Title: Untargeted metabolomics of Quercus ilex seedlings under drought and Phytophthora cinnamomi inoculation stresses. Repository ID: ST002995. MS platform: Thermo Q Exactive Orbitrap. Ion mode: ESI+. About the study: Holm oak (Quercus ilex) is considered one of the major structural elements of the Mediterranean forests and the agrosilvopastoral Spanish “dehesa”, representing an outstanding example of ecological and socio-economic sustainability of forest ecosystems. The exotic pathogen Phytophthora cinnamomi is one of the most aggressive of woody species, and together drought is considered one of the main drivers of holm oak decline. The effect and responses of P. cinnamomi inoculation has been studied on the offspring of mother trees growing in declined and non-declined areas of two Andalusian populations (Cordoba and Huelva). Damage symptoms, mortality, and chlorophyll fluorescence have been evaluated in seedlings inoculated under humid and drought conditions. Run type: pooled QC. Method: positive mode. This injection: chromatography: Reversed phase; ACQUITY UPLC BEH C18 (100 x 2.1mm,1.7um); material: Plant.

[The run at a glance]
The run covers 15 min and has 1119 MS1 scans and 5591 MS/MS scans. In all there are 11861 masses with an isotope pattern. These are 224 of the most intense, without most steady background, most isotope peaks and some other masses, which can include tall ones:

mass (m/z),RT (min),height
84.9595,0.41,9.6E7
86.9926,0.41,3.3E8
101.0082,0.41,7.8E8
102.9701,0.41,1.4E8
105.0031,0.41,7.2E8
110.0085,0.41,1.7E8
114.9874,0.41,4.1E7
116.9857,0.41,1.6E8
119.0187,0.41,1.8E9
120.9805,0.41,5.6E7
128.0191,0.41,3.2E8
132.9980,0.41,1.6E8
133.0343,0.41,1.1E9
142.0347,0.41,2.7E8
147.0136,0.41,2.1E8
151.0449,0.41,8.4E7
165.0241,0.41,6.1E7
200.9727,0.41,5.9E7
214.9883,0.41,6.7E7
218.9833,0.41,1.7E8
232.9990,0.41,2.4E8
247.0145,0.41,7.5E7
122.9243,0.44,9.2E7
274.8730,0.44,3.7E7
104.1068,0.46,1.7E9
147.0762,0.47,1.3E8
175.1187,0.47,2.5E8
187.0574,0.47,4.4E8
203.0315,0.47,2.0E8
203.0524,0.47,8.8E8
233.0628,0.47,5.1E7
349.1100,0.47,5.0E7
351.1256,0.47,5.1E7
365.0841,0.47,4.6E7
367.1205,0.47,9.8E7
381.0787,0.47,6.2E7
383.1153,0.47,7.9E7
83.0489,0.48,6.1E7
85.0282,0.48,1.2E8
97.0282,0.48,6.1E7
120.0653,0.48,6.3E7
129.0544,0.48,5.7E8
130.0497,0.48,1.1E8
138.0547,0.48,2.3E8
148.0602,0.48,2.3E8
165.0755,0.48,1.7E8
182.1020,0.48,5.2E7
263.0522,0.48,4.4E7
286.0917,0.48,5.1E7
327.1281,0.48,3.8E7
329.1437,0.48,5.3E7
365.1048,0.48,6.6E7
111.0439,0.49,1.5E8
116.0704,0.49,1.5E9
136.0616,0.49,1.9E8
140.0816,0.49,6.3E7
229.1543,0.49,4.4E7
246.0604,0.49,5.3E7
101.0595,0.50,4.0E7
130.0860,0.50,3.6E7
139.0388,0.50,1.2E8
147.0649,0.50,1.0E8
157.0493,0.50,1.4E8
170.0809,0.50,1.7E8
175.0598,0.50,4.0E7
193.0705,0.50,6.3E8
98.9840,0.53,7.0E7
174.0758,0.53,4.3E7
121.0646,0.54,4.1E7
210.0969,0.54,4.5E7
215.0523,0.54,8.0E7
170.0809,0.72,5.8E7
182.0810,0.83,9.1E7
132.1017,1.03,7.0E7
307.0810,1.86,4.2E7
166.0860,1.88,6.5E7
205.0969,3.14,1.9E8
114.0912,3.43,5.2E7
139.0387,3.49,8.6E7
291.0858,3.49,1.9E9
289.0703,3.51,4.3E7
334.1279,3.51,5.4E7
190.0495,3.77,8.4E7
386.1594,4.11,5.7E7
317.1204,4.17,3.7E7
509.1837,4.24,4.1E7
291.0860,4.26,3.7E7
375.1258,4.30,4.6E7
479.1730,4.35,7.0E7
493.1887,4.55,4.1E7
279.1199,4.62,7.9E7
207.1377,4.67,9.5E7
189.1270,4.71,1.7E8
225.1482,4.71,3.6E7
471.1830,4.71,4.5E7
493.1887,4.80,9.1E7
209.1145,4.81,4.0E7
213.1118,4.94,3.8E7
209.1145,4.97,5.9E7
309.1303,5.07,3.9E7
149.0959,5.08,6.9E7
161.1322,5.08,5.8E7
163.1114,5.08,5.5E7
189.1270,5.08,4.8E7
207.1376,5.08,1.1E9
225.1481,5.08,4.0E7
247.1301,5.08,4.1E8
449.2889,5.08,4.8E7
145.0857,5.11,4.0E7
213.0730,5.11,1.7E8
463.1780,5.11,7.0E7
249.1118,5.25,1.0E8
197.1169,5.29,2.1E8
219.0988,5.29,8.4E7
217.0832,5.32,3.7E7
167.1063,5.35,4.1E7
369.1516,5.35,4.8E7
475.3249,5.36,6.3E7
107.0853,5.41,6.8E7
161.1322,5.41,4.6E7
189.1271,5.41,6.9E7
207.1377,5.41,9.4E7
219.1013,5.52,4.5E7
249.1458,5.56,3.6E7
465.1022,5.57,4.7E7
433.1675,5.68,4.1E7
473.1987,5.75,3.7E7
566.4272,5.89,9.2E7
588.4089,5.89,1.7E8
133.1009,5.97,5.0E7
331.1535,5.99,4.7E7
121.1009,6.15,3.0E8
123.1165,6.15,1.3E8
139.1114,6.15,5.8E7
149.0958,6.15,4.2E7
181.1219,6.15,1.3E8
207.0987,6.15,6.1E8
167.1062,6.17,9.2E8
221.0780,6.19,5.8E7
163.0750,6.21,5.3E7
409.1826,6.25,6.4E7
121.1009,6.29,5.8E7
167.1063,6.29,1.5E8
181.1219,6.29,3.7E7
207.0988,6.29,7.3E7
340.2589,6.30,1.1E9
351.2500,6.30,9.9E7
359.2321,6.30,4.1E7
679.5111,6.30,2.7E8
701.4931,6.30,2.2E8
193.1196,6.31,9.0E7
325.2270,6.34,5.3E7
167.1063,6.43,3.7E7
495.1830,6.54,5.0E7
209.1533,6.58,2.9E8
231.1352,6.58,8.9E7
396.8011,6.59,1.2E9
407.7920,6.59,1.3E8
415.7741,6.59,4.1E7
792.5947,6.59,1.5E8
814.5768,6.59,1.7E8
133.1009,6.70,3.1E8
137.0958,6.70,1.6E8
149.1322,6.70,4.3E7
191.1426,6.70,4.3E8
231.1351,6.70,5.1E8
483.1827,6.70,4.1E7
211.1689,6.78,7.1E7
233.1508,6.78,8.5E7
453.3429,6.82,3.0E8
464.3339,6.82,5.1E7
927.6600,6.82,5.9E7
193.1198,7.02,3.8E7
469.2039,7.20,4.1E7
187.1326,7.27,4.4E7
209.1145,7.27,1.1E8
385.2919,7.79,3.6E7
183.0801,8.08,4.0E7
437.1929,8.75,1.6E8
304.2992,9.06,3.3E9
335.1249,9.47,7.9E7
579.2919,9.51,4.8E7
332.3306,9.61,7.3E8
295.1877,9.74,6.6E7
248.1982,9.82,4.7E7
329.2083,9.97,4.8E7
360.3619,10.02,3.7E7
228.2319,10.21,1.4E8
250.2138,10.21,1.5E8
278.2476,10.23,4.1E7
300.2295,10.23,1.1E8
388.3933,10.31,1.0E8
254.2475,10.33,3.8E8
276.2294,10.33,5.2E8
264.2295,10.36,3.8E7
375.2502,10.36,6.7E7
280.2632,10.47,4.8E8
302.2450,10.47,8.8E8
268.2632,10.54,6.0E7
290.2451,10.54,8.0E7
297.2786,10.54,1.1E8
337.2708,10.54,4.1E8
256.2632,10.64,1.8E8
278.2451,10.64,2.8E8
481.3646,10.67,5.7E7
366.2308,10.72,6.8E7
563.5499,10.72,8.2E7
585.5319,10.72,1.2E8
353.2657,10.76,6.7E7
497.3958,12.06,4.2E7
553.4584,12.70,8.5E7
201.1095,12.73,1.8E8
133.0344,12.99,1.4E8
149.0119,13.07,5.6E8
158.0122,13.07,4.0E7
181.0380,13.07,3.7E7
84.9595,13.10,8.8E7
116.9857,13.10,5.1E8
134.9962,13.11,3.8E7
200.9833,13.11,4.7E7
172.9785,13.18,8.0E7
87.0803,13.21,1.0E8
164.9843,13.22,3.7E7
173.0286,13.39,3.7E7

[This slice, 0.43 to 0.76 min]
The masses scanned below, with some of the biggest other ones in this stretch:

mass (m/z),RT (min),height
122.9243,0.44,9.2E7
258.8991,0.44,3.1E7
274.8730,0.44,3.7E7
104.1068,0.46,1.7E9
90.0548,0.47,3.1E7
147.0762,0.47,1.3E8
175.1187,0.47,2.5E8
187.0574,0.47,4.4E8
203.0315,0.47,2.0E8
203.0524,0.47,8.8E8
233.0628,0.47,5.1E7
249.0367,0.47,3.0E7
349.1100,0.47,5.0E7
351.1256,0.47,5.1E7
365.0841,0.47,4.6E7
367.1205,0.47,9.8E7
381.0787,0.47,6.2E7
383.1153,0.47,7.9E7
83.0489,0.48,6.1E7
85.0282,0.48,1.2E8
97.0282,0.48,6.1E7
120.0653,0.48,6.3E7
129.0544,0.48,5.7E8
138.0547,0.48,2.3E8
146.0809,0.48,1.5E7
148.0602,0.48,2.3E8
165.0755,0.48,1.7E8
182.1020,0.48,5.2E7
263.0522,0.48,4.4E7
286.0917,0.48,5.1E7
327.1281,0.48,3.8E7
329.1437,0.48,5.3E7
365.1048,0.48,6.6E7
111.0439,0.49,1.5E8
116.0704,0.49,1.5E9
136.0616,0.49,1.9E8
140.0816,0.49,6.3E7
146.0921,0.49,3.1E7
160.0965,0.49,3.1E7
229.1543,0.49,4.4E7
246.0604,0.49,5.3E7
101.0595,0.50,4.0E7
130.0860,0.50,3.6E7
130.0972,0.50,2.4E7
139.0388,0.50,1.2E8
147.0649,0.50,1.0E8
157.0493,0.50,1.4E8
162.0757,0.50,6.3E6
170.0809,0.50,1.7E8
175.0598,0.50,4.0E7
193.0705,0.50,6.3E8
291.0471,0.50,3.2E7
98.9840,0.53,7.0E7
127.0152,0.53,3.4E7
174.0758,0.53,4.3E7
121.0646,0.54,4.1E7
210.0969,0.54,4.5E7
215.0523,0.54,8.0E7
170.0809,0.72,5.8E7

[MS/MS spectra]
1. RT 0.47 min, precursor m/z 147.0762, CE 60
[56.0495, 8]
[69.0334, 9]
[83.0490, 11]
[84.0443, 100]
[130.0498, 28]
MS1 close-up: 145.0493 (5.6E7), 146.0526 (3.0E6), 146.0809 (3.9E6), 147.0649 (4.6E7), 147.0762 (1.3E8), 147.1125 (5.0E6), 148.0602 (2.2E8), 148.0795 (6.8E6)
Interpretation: Neutral formula C5H10N2O3 ([M+H]+); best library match Glutamine, SMILES C(N)(CCC(=N)O)C(=O)O. Belongs to Carboxylic acids and derivatives.
Assigned peaks:
56.0495 C3H6N+ (C2H5NO3 lost)
84.0443 C4H6NO+ (CH5NO2 lost)
130.0498 C5H8NO3+ (NH3 lost)

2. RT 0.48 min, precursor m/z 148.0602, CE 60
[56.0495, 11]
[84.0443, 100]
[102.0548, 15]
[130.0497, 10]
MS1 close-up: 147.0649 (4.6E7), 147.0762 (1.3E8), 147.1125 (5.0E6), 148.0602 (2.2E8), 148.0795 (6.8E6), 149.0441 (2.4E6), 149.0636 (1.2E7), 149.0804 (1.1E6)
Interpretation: [M+H]+, C5H9NO4, NC(CCC(=O)O)C(=O)O, glutamic acid [level 2].
Assigned peaks:
56.0495 C3H6N+ (C2H4O4 lost)
84.0443 C4H6NO+ (CH2O2 + H2O lost)
102.0548 C4H8NO2+ (CH2O2 lost)
130.0497 C5H8NO3+ (H2O lost)

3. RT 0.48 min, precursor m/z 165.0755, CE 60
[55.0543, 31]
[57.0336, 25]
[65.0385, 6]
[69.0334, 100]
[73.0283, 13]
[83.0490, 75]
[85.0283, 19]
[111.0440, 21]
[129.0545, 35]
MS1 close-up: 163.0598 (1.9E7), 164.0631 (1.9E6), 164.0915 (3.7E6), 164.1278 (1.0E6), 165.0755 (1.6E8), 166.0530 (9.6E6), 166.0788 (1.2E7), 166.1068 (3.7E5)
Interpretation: Composition C6H13O5+; not identified further. (p = 1.00). Class: Organooxygen compounds.
Assigned peaks:
55.0543 C4H7+ (C2H6O5 lost)
57.0336 C3H5O+ (C3H8O4 lost)
65.0385 C5H5+
69.0334 C4H5O+
73.0283 C3H5O2+ (C3H8O3 lost)
83.0490 C5H7O+
85.0283 C4H5O2+
111.0440 C6H7O2+ (3 H2O lost)
129.0545 C6H9O3+ (2 H2O lost)

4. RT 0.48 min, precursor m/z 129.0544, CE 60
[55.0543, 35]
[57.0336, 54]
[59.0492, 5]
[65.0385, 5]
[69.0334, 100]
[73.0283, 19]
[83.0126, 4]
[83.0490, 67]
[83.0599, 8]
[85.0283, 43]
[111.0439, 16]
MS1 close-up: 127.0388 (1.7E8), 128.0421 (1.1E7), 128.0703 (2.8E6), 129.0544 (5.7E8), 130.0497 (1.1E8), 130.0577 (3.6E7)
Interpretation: Elutes with scan 3, and the two masses fit one molecule, C6H12O5, as [M+H]+ there and [M+H-2H2O]+ here. That would make the ion C6H9O3+.
Assigned peaks:
55.0543 C4H7+ (C2H2O3 lost)
57.0336 C3H5O+ (C3H4O2 lost)
59.0492 C3H7O+ (C3H2O2 lost)
65.0385 C5H5+ (CH2O2 + H2O lost)
69.0334 C4H5O+ (C2H4O2 lost)
73.0283 C3H5O2+ (C3H4O lost)
83.0126 C4H3O2+ (C2H6O lost)
83.0490 C5H7O+ (CH2O2 lost)
85.0283 C4H5O2+ (C2H4O lost)
111.0439 C6H7O2+ (H2O lost)

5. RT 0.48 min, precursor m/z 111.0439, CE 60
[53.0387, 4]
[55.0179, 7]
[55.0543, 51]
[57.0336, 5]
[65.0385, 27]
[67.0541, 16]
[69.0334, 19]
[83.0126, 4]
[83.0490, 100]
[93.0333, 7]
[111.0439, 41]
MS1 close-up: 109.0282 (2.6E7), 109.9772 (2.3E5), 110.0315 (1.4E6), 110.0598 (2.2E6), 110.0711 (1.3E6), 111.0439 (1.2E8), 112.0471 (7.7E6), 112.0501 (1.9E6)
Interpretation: Appears at about the same time as scan 3, whose fragments include this mass, so it may be a piece formed before the scan. From this scan alone: Composition C6H7O2+; not identified further. (p = 1.00).
Assigned peaks:
53.0387 C4H5+ (C2H2O2 lost)
55.0179 C3H3O+ (C3H4O lost)
55.0543 C4H7+ (C2O2 lost)
57.0336 C3H5O+ (C3H2O lost)
65.0385 C5H5+ (CH2O2 lost)
67.0541 C5H7+ (CO2 lost)
69.0334 C4H5O+ (C2H2O lost)
83.0126 C4H3O2+ (C2H4 lost)
83.0490 C5H7O+ (CO lost)
93.0333 C6H5O+ (H2O lost)
111.0439 precursor

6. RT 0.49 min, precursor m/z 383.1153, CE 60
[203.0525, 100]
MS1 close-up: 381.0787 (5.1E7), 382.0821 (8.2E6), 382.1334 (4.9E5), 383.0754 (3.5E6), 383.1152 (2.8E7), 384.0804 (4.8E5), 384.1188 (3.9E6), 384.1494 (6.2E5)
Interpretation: Ion formula probably C12H24NaO12+. (p = 0.51).
Assigned peaks:
203.0525 C6H12NaO6+ (C6H12O6 lost)

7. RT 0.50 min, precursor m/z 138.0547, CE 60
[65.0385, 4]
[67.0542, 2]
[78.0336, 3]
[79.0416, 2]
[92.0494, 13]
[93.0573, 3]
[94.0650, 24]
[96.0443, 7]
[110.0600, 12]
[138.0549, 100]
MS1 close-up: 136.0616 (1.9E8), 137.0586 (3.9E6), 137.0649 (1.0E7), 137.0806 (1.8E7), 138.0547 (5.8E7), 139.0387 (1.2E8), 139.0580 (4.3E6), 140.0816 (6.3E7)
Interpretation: Composition C7H8NO2+; not identified further. (p = 1.00). Class: Pyridines and derivatives.
Assigned peaks:
65.0385 C5H5+ (C2H3NO2 lost)
67.0542 C5H7+ (C2HNO2 lost)
78.0336 C5H4N+ (C2H4O2 lost)
92.0494 C6H6N+ (CH2O2 lost)
93.0573 C6H7N+•
94.0650 C6H8N+ (CO2 lost)
96.0443 C5H6NO+ (C2H2O lost)
110.0600 C6H8NO+ (CO lost)
138.0549 precursor

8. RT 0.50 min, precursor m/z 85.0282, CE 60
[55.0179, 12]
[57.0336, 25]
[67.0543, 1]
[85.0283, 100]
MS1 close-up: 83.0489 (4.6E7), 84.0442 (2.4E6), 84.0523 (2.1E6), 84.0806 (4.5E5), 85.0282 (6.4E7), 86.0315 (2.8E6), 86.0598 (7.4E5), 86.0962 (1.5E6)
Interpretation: Appears at about the same time as scan 3, whose fragments include this mass, so it may be a piece formed before the scan. From this scan alone: Composition C4H5O2+; not identified further. May be an in-source fragment. (p = 1.00).
Assigned peaks:
55.0179 C3H3O+ (CH2O lost)
57.0336 C3H5O+ (CO lost)
85.0283 precursor

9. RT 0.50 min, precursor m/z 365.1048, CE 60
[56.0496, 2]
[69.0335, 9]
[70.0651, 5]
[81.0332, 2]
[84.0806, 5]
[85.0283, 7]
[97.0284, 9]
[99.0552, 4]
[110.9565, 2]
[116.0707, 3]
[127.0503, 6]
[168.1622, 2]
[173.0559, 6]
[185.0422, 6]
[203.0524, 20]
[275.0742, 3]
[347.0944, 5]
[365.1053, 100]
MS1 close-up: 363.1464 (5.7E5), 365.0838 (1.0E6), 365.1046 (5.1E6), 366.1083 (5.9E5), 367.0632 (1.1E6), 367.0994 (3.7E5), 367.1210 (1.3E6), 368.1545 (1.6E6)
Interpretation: Precursor loses H2O to 347.0944, C6H10O5 to 203.0524, C6H12O6 to 185.0422. Small ions: 127.0503 C5H7N2O2+, 116.0707 C5H10NO2+, 99.0552 C4H7N2O+, 97.0284 C5H5O2+, 85.0283 C4H5O2+, 84.0806 C5H10N+, 81.0332 C5H5O+, 70.0651 C4H8N+, 69.0335 C4H5O+, 56.0496 C3H6N+. No confident formula. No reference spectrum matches.

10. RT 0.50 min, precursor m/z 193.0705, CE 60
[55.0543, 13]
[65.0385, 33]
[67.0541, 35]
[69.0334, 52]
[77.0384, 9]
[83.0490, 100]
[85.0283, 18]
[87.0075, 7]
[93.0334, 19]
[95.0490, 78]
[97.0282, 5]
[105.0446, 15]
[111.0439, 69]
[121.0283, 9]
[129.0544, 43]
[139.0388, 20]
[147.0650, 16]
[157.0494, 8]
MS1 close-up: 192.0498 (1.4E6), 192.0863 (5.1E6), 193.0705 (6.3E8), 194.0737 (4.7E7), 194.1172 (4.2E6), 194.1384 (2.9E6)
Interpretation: Quinic acid, C7H12O6, [M+H]+, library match (level 2). SMILES OC(=O)C1(O)CC(O)C(O)C(O)C1.
Assigned peaks:
55.0543 C4H7+ (C3H6O6 lost)
65.0385 C5H5+
67.0541 C5H7+ (C2H6O6 lost)
69.0334 C4H5O+ (C3H8O5 lost)
83.0490 C5H7O+ (C2H6O5 lost)
85.0283 C4H5O2+ (C3H8O4 lost)
87.0075 C3H3O3+ (C4H10O3 lost)
93.0334 C6H5O+
95.0490 C6H7O+
97.0282 C5H5O2+
111.0439 C6H7O2+
121.0283 C7H5O2+
129.0544 C6H9O3+ (CH2O2 + H2O lost)
139.0388 C7H7O3+ (3 H2O lost)
147.0650 C6H11O4+ (CH2O2 lost)
157.0494 C7H9O4+ (2 H2O lost)

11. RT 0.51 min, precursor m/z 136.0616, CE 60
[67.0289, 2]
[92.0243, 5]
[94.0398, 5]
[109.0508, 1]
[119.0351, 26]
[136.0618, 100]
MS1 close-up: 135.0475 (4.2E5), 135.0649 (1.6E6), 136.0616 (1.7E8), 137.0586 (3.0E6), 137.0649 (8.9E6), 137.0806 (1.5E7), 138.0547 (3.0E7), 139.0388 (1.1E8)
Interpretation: Composition C5H6N5+; not identified further. (p = 1.00). Class: Imidazopyrimidines.
Assigned peaks:
67.0289 C3H3N2+ (C2H3N3 lost)
92.0243 C4H2N3+ (CH4N2 lost)
94.0398 C4H4N3+ (CH2N2 lost)
109.0508 C4H5N4+ (HCN lost)
119.0351 C5H3N4+ (NH3 lost)
136.0618 precursor

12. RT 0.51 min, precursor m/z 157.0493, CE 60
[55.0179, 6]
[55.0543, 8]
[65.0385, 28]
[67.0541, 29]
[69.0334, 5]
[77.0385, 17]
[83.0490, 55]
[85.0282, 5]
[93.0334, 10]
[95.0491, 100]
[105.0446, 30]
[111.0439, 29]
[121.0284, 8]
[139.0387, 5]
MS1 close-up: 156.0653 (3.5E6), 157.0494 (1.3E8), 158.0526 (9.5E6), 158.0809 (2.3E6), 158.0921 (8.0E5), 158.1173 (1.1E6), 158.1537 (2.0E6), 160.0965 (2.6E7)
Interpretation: Elutes with scan 10, and the two masses fit one molecule, C7H12O6, as [M+H]+ there and [M+H-2H2O]+ here. That would make the ion C7H9O4+.
Assigned peaks:
55.0179 C3H3O+ (C4H6O3 lost)
55.0543 C4H7+ (C3H2O4 lost)
65.0385 C5H5+ (C2H4O4 lost)
67.0541 C5H7+ (C2H2O4 lost)
69.0334 C4H5O+ (C3H4O3 lost)
77.0385 C6H5+ (CH4O4 lost)
83.0490 C5H7O+ (C2H2O3 lost)
85.0282 C4H5O2+ (C3H4O2 lost)
93.0334 C6H5O+ (CH2O2 + H2O lost)
95.0491 C6H7O+ (CH2O3 lost)
111.0439 C6H7O2+ (CH2O2 lost)
121.0284 C7H5O2+ (2 H2O lost)
139.0387 C7H7O3+ (H2O lost)

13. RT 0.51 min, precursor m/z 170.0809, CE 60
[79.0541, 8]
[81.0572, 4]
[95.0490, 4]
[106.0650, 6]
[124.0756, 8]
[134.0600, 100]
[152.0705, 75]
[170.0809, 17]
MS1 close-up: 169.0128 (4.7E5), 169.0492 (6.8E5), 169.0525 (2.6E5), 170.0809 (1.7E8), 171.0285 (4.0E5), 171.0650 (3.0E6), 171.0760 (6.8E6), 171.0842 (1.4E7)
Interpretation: Putatively pyridoxine (C8H11NO3, [M+H]+): Cc1ncc(CO)c(CO)c1O. Belongs to Pyridines and derivatives.
Assigned peaks:
79.0541 C6H7+ (C2H5NO3 lost)
106.0650 C7H8N+ (CH2O2 + H2O lost)
124.0756 C7H10NO+ (CH2O2 lost)
134.0600 C8H8NO+ (2 H2O lost)
152.0705 C8H10NO2+ (H2O lost)
170.0809 precursor

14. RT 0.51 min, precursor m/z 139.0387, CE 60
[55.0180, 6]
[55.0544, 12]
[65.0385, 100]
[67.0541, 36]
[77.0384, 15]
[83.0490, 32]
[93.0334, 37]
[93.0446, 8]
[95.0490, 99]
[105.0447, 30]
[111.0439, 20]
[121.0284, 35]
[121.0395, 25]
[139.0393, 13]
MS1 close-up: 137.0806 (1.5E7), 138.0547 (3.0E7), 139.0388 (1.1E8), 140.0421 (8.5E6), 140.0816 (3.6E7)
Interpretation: Appears at about the same time as scan 10, whose fragments include this mass, so it may be a piece formed before the scan. Without that clue: Composition C7H7O3+; not identified further. (p = 1.00).
Assigned peaks:
55.0180 C3H3O+ (C4H4O2 lost)
55.0544 C4H7+ (C3O3 lost)
65.0385 C5H5+ (C2H2O3 lost)
67.0541 C5H7+ (C2O3 lost)
77.0384 C6H5+ (CH2O3 lost)
83.0490 C5H7O+ (C2O2 lost)
93.0334 C6H5O+ (CH2O2 lost)
95.0490 C6H7O+ (CO2 lost)
111.0439 C6H7O2+ (CO lost)
121.0284 C7H5O2+ (H2O lost)
139.0393 precursor

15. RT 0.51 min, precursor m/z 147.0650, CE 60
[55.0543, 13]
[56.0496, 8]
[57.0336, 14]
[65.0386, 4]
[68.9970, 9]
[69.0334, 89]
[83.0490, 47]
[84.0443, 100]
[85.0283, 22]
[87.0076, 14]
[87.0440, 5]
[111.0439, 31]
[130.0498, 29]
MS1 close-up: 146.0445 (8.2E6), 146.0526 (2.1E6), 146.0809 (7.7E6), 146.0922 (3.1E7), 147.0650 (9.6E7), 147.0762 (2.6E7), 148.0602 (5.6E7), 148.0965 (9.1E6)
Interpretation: Comes out with scan 10, which has this ion among its fragments, so it may be a piece formed before the scan. Going by this scan only: Composition C6H11O4+; not identified further. May be an in-source fragment. (p = 1.00).
Assigned peaks:
55.0543 C4H7+ (C2H4O4 lost)
57.0336 C3H5O+ (C3H6O3 lost)
65.0386 C5H5+
68.9970 C3HO2+
69.0334 C4H5O+ (C2H6O3 lost)
83.0490 C5H7O+ (CH2O2 + H2O lost)
85.0283 C4H5O2+ (C2H6O2 lost)
87.0076 C3H3O3+ (C3H8O lost)
87.0440 C4H7O2+ (C2H4O2 lost)
111.0439 C6H7O2+ (2 H2O lost)

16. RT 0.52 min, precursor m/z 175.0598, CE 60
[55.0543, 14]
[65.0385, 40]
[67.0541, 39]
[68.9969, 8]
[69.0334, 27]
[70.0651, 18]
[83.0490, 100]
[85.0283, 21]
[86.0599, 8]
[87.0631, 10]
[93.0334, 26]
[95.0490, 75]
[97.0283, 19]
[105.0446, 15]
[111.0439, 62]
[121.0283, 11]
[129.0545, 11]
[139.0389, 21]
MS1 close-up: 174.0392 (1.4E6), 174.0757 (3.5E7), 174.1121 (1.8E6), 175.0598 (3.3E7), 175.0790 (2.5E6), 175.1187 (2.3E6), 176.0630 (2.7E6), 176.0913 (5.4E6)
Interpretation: Appears at about the same time as scan 10, and the two masses fit one molecule, C7H12O6, as [M+H]+ there and [M+H-H2O]+ here. [M+H-H2O]+, C7H12O6, C1C(O)C(O)C(O)CC1(O)C(=O)O, Quinic acid [level 2].
Assigned peaks:
55.0543 C4H7+ (C3H4O5 lost)
65.0385 C5H5+ (C2H6O5 lost)
67.0541 C5H7+ (C2H4O5 lost)
68.9969 C3HO2+ (C4H10O3 lost)
69.0334 C4H5O+ (C3H6O4 lost)
83.0490 C5H7O+ (C2H4O4 lost)
85.0283 C4H5O2+ (C3H6O3 lost)
93.0334 C6H5O+
95.0490 C6H7O+ (CH4O4 lost)
97.0283 C5H5O2+ (C2H6O3 lost)
111.0439 C6H7O2+ (CH2O2 + H2O lost)
121.0283 C7H5O2+ (3 H2O lost)
129.0545 C6H9O3+ (CH2O2 lost)
139.0389 C7H7O3+ (2 H2O lost)

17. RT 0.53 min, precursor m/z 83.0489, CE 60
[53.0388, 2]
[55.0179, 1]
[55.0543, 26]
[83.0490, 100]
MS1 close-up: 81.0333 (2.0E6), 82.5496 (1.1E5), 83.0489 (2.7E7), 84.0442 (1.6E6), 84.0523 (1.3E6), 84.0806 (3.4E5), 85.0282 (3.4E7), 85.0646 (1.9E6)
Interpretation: Elutes with scan 10, which has this ion among its fragments, so it may be a piece broken off in the ion source. From this scan alone: Composition C5H7O+; not identified further. (p = 1.00).
Assigned peaks:
53.0388 C4H5+ (CH2O lost)
55.0179 C3H3O+ (C2H4 lost)
55.0543 C4H7+ (CO lost)
83.0490 precursor

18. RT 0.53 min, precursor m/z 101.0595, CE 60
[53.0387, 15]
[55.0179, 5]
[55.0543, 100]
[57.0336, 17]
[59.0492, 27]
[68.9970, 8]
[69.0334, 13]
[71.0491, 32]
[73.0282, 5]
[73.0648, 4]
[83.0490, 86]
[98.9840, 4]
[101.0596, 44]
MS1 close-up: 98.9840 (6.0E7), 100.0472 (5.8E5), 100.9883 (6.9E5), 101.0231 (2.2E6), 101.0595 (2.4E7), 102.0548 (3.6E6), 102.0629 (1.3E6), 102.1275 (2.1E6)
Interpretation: C5H9O2+; most likely C5H8O2 as [M+H]+. No structure assigned. (p = 0.94).
Candidates for C5H8O2 [M+H]+, with the chance of each:
5-valerolactone, O=C1CCCCO1, p=0.47
pent-2-enoic acid, CCC=CC(=O)O, p=0.09
4-ethyloxetan-2-one, CCC1CC(=O)O1, p=0.05
none of these, p=0.39
Assigned peaks:
53.0387 C4H5+ (CH4O2 lost)
55.0179 C3H3O+ (C2H6O lost)
55.0543 C4H7+ (CH2O2 lost)
57.0336 C3H5O+ (C2H4O lost)
59.0492 C3H7O+ (C2H2O lost)
69.0334 C4H5O+ (CH4O lost)
71.0491 C4H7O+ (CH2O lost)
73.0282 C3H5O2+ (C2H4 lost)
73.0648 C4H9O+ (CO lost)
83.0490 C5H7O+ (H2O lost)
101.0596 precursor

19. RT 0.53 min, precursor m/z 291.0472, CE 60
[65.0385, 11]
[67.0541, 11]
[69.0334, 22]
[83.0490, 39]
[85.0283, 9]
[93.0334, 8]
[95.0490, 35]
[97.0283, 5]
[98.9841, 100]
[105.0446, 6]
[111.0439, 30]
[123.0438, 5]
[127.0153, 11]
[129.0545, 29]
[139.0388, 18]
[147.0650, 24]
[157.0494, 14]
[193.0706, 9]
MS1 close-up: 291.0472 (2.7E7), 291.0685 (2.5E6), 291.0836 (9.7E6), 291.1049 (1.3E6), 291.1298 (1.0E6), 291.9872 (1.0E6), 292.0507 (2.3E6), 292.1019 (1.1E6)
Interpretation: Ion formula probably C7H16O10P+. (p = 0.73).
Candidates for C7H15O10P [M+H]+, with the chance of each:
O=C(O)C(O)CC(O)C(O)C(O)COP(=O)(O)O (in silico), p=0.15
none of these, p=0.85
Assigned peaks:
65.0385 C5H5+
67.0541 C5H7+
69.0334 C4H5O+
83.0490 C5H7O+
85.0283 C4H5O2+
93.0334 C6H5O+
95.0490 C6H7O+
97.0283 C5H5O2+
98.9841 H4O4P+ (C7H12O6 lost)
111.0439 C6H7O2+
123.0438 C7H7O2+
127.0153 C2H8O4P+ (C5H8O6 lost)
129.0545 C6H9O3+
139.0388 C7H7O3+
147.0650 C6H11O4+ (CH5O6P lost)
157.0494 C7H9O4+
193.0706 C7H13O6+ (H3PO4 lost)

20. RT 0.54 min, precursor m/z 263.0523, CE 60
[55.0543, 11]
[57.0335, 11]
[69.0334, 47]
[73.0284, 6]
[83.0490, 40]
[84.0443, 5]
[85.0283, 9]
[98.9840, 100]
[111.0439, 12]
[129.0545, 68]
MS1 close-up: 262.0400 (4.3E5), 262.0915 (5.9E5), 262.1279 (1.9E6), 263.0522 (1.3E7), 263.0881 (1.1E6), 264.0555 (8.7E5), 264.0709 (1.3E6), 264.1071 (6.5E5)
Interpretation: C6H15O9P, [M+H]+: Sorbitol-6-phosphate or an isomer (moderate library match). O=P(O)(O)OCC(O)C(O)C(O)C(O)CO. Class: Organooxygen compounds.
Assigned peaks:
55.0543 C4H7+
57.0335 C3H5O+
69.0334 C4H5O+
73.0284 C3H5O2+
83.0490 C5H7O+
85.0283 C4H5O2+
98.9840 H4O4P+ (C6H12O5 lost)
111.0439 C6H7O2+
129.0545 C6H9O3+

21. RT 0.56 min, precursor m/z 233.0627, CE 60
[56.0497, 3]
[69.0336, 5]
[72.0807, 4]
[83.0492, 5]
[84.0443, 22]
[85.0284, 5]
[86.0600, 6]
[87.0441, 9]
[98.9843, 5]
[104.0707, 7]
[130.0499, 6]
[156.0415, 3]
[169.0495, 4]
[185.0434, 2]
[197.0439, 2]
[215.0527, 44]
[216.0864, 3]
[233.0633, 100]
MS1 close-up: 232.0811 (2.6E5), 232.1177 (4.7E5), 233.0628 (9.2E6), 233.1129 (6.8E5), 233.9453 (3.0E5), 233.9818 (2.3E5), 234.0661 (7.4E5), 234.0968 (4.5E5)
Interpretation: Composition C7H14NaO7+; not identified further. Another ion of the same compound would help confirm this. (p = 0.98).
Assigned peaks:
69.0336 C4H5O+
83.0492 C5H7O+
85.0284 C4H5O2+
87.0441 C4H7O2+ (C3H7NaO5 lost)
215.0527 C7H12NaO6+ (H2O lost)
233.0633 precursor

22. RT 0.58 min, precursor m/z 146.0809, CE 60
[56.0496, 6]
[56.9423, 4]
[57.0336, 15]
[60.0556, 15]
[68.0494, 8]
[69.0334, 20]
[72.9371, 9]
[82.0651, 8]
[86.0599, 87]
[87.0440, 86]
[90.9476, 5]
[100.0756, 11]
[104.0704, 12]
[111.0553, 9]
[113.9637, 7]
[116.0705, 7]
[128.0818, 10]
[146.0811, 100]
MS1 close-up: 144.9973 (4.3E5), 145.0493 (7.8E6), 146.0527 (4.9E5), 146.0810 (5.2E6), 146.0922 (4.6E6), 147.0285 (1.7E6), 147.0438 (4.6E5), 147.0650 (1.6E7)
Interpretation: Composition C6H12NO3+; not identified further. (p = 1.00).
Assigned peaks:
56.0496 C3H6N+ (C3H6O3 lost)
57.0336 C3H5O+ (C3H7NO2 lost)
68.0494 C4H6N+ (C2H6O3 lost)
69.0334 C4H5O+ (C2H7NO2 lost)
82.0651 C5H8N+ (CH2O2 + H2O lost)
86.0599 C4H8NO+ (C2H4O2 lost)
87.0440 C4H7O2+ (C2H5NO lost)
100.0756 C5H10NO+ (CH2O2 lost)
104.0704 C4H10NO2+ (C2H2O lost)
116.0705 C5H10NO2+ (CH2O lost)
146.0811 precursor

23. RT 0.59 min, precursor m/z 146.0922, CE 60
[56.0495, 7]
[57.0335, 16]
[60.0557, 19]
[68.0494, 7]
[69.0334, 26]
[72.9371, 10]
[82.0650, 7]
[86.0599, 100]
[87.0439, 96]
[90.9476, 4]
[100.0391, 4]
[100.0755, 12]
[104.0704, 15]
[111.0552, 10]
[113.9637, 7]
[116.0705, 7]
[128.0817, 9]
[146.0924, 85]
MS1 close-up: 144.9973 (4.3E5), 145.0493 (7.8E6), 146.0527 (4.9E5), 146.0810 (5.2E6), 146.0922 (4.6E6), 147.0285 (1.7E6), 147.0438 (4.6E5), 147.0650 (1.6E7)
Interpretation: C5H12N3O2+; most likely C5H11N3O2 as [M+H]+. No structure assigned. (p = 0.97).
Candidates for C5H11N3O2 [M+H]+, with the chance of each:
4-(hydrazinylmethylideneamino)butanoic acid, NN=CNCCCC(=O)O, p=0.45
4-guanidinobutanoic acid, NC(N)=NCCCC(=O)O, p=0.29
none of these, p=0.26
Assigned peaks:
56.0495 C3H6N+ (C2H6N2O2 lost)
57.0335 C3H5O+ (C2H7N3O lost)
68.0494 C4H6N+ (CH6N2O2 lost)
69.0334 C4H5O+ (CH7N3O lost)
86.0599 C4H8NO+ (CH4N2O lost)
87.0439 C4H7O2+ (CH5N3 lost)
100.0391 C4H6NO2+ (CH6N2 lost)
104.0704 C4H10NO2+ (CH2N2 lost)
111.0552 C5H7N2O+ (H2O + NH3 lost)
128.0817 C5H10N3O+ (H2O lost)
146.0924 precursor

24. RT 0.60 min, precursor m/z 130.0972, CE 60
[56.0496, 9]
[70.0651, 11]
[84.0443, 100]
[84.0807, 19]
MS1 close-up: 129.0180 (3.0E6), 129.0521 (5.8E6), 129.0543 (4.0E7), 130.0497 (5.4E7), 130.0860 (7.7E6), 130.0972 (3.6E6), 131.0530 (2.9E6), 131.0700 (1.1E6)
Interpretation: Composition C5H12N3O+; not identified further. (p = 0.98).
Candidates for C5H11N3O [M+H]+, with the chance of each:
4-guanidinobutanal, N=C(N)NCCCC=O, p=0.24
2-hydroxypyrrolidine-1-carboximidamide, N=C(N)N1CCCC1O, p=0.04
none of these, p=0.72
Assigned peaks:
56.0496 C3H6N+ (C2H6N2O lost)
70.0651 C4H8N+ (CH4N2O lost)
84.0443 C4H6NO+ (CH6N2 lost)

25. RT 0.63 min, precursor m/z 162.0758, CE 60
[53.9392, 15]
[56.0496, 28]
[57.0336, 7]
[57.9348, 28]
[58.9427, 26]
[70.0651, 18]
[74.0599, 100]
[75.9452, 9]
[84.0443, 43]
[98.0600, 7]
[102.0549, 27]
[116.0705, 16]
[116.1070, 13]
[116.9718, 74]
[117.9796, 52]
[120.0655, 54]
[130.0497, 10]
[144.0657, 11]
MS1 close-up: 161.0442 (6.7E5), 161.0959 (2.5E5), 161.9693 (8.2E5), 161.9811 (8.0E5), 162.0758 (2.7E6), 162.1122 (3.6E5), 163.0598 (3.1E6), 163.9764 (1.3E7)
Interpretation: C6H12NO4+; most likely C6H11NO4 as [M+H]+. No structure assigned. (p = 0.99). Class: Carboxylic acids and derivatives.
Candidates for C6H11NO4 [M+H]+, with the chance of each:
N-acetyl-threonine, CC(=O)NC(C(=O)O)C(C)O, p=0.21
none of these, p=0.79
Assigned peaks:
56.0496 C3H6N+ (C3H6O4 lost)
57.0336 C3H5O+ (C3H7NO3 lost)
70.0651 C4H8N+ (C2H4O4 lost)
74.0599 C3H8NO+ (C3H4O3 lost)
84.0443 C4H6NO+ (C2H6O3 lost)
98.0600 C5H8NO+ (CH2O2 + H2O lost)
102.0549 C4H8NO2+ (C2H4O2 lost)
116.0705 C5H10NO2+ (CH2O2 lost)
120.0655 C4H10NO3+ (C2H2O lost)
130.0497 C5H8NO3+ (CH4O lost)
144.0657 C6H10NO3+ (H2O lost)

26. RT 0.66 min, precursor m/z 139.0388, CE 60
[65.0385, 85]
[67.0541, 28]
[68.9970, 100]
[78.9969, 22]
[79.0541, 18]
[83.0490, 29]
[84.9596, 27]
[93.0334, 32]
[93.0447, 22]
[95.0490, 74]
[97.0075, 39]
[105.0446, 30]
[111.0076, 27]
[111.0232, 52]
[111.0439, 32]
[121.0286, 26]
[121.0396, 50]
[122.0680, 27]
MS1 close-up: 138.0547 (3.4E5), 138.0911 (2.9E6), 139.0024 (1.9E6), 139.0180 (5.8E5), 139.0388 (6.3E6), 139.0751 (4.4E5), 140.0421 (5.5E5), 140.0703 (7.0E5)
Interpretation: Elutes with scan 10, which has this ion among its fragments, so it may be a piece formed before the scan. Going by this scan only: Ion formula probably C7H7O3+. May be an in-source fragment. (p = 0.84).
Assigned peaks:
65.0385 C5H5+ (C2H2O3 lost)
67.0541 C5H7+ (C2O3 lost)
68.9970 C3HO2+ (C4H6O lost)
83.0490 C5H7O+ (C2O2 lost)
93.0334 C6H5O+ (CH2O2 lost)
95.0490 C6H7O+ (CO2 lost)
111.0076 C5H3O3+ (C2H4 lost)
111.0439 C6H7O2+ (CO lost)
121.0286 C7H5O2+ (H2O lost)

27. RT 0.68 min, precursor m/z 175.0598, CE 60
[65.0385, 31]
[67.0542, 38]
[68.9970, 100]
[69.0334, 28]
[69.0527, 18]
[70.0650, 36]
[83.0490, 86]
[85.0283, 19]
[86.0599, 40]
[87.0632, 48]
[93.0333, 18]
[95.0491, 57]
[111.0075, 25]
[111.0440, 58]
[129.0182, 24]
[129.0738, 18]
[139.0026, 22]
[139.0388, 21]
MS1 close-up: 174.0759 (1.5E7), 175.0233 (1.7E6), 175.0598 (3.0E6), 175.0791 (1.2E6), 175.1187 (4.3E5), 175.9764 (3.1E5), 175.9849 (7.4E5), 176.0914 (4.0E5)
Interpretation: Appears at about the same time as scan 10, and the two masses fit one molecule, C7H12O6, as [M+H]+ there and [M+H-H2O]+ here. From this scan alone: Precursor loses CH2O2 + H2O to 111.0440. Small ions: 129.0182 C5H5O4+, 111.0440 C6H7O2+, 95.0491 C6H7O+, 85.0283 C4H5O2+, 83.0490 C5H7O+, 70.0650 C4H8N+, 69.0334 C4H5O+, 67.0542 C5H7+, 65.0385 C5H5+. No confident formula. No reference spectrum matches. The spectrum may be mixed.

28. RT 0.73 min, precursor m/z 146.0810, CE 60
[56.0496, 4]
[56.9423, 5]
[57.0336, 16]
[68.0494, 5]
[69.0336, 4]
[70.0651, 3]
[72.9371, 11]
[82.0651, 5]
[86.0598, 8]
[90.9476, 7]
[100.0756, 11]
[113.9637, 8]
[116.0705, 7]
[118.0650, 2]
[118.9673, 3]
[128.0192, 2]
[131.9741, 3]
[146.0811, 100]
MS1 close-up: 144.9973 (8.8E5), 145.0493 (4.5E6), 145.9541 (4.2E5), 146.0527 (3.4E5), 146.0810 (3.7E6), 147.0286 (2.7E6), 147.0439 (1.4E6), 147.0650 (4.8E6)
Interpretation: Ion formula probably C6H12NO3+. (p = 0.58).
Assigned peaks:
56.0496 C3H6N+ (C3H6O3 lost)
57.0336 C3H5O+ (C3H7NO2 lost)
68.0494 C4H6N+ (C2H6O3 lost)
69.0336 C4H5O+ (C2H7NO2 lost)
70.0651 C4H8N+ (C2H4O3 lost)
82.0651 C5H8N+ (CH2O2 + H2O lost)
86.0598 C4H8NO+ (C2H4O2 lost)
100.0756 C5H10NO+ (CH2O2 lost)
116.0705 C5H10NO2+ (CH2O lost)
146.0811 precursor

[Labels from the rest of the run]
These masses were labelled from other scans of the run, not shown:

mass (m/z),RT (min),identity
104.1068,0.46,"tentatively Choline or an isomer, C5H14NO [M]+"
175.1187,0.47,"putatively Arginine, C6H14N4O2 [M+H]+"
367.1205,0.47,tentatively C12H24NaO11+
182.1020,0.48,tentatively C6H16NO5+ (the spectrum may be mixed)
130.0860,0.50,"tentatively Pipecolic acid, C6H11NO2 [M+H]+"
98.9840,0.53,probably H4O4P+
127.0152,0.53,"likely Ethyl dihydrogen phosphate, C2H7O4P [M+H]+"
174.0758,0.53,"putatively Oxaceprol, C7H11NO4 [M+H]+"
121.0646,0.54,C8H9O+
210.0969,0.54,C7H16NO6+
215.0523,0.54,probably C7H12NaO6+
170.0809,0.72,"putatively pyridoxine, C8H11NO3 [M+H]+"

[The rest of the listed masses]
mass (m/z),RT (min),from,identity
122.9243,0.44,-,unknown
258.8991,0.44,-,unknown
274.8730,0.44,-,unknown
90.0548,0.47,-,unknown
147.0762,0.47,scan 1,"putatively Glutamine, C5H10N2O3 [M+H]+"
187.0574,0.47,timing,probably [M+Na]+ of the molecule that gives 165.0755 (C6H12O5)
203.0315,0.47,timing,probably [M+K]+ of the molecule that gives 165.0755 (C6H12O5)
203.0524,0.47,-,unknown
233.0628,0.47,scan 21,probably C7H14NaO7+
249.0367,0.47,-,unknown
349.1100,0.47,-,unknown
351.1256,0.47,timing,probably [2M+Na]+ of the molecule that gives 165.0755 (C6H12O5)
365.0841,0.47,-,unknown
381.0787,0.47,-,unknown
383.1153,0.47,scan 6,tentatively C12H24NaO12+
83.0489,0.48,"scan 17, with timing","C5H7O+, probably an in-source fragment of the molecule that gives 193.0705 (putatively Quinic acid)"
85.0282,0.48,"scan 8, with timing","C4H5O2+, probably an in-source fragment of the molecule that gives 193.0705 (putatively Quinic acid)"
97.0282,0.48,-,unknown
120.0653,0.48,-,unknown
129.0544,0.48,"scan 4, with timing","C6H9O3+, probably an in-source fragment of the molecule that gives 193.0705 (putatively Quinic acid)"
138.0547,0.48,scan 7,C7H8NO2+
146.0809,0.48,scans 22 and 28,C6H12NO3+
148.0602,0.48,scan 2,"putatively glutamic acid, C5H9NO4 [M+H]+"
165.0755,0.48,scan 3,"C6H13O5+, which with 187.0574, 203.0315, 329.1437 and 351.1256 fits [M+H]+ of C6H12O5"
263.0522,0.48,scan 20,"tentatively Sorbitol-6-phosphate or an isomer, C6H15O9P [M+H]+"
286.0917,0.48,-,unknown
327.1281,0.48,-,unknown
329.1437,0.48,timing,probably [2M+H]+ of the molecule that gives 165.0755 (C6H12O5)
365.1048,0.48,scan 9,unknown
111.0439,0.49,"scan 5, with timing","C6H7O2+, probably an in-source fragment of the molecule that gives 193.0705 (putatively Quinic acid)"
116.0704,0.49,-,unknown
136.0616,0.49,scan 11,C5H6N5+
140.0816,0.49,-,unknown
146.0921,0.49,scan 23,probably C5H11N3O2 [M+H]+
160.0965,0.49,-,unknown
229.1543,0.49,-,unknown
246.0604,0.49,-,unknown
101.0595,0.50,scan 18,probably C5H8O2 [M+H]+
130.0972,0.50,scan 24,C5H12N3O+
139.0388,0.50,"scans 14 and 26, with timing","C7H7O3+, probably an in-source fragment of the molecule that gives 193.0705 (putatively Quinic acid)"
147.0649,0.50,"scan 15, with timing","C6H11O4+, probably an in-source fragment of the molecule that gives 193.0705 (putatively Quinic acid)"
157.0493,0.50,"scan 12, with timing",probably [M+H-2H2O]+ of the molecule that gives 193.0705 (putatively Quinic acid)
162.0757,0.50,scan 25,probably C6H11NO4 [M+H]+
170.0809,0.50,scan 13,"putatively pyridoxine, C8H11NO3 [M+H]+"
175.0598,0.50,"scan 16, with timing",probably [M+H-H2O]+ of the molecule that gives 193.0705 (putatively Quinic acid)
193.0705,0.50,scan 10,"putatively Quinic acid, C7H12O6 [M+H]+"
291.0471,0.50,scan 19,tentatively C7H16O10P+

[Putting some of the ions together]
- At 0.48 min, 5 masses probably come from one molecule, C6H12O5: 165.0755 [M+H]+, 187.0574 [M+Na]+, 203.0315 [M+K]+, 329.1437 [2M+H]+ and 351.1256 [2M+Na]+.
- At 0.50 min, 9 masses probably come from one molecule, putatively Quinic acid (C7H12O6): 193.0705 [M+H]+, 175.0598 [M+H-H2O]+, 157.0493 [M+H-2H2O]+, 83.0489 fragment, 85.0282 fragment, 111.0439 fragment, 129.0544 fragment, 139.0388 fragment and 147.0649 fragment.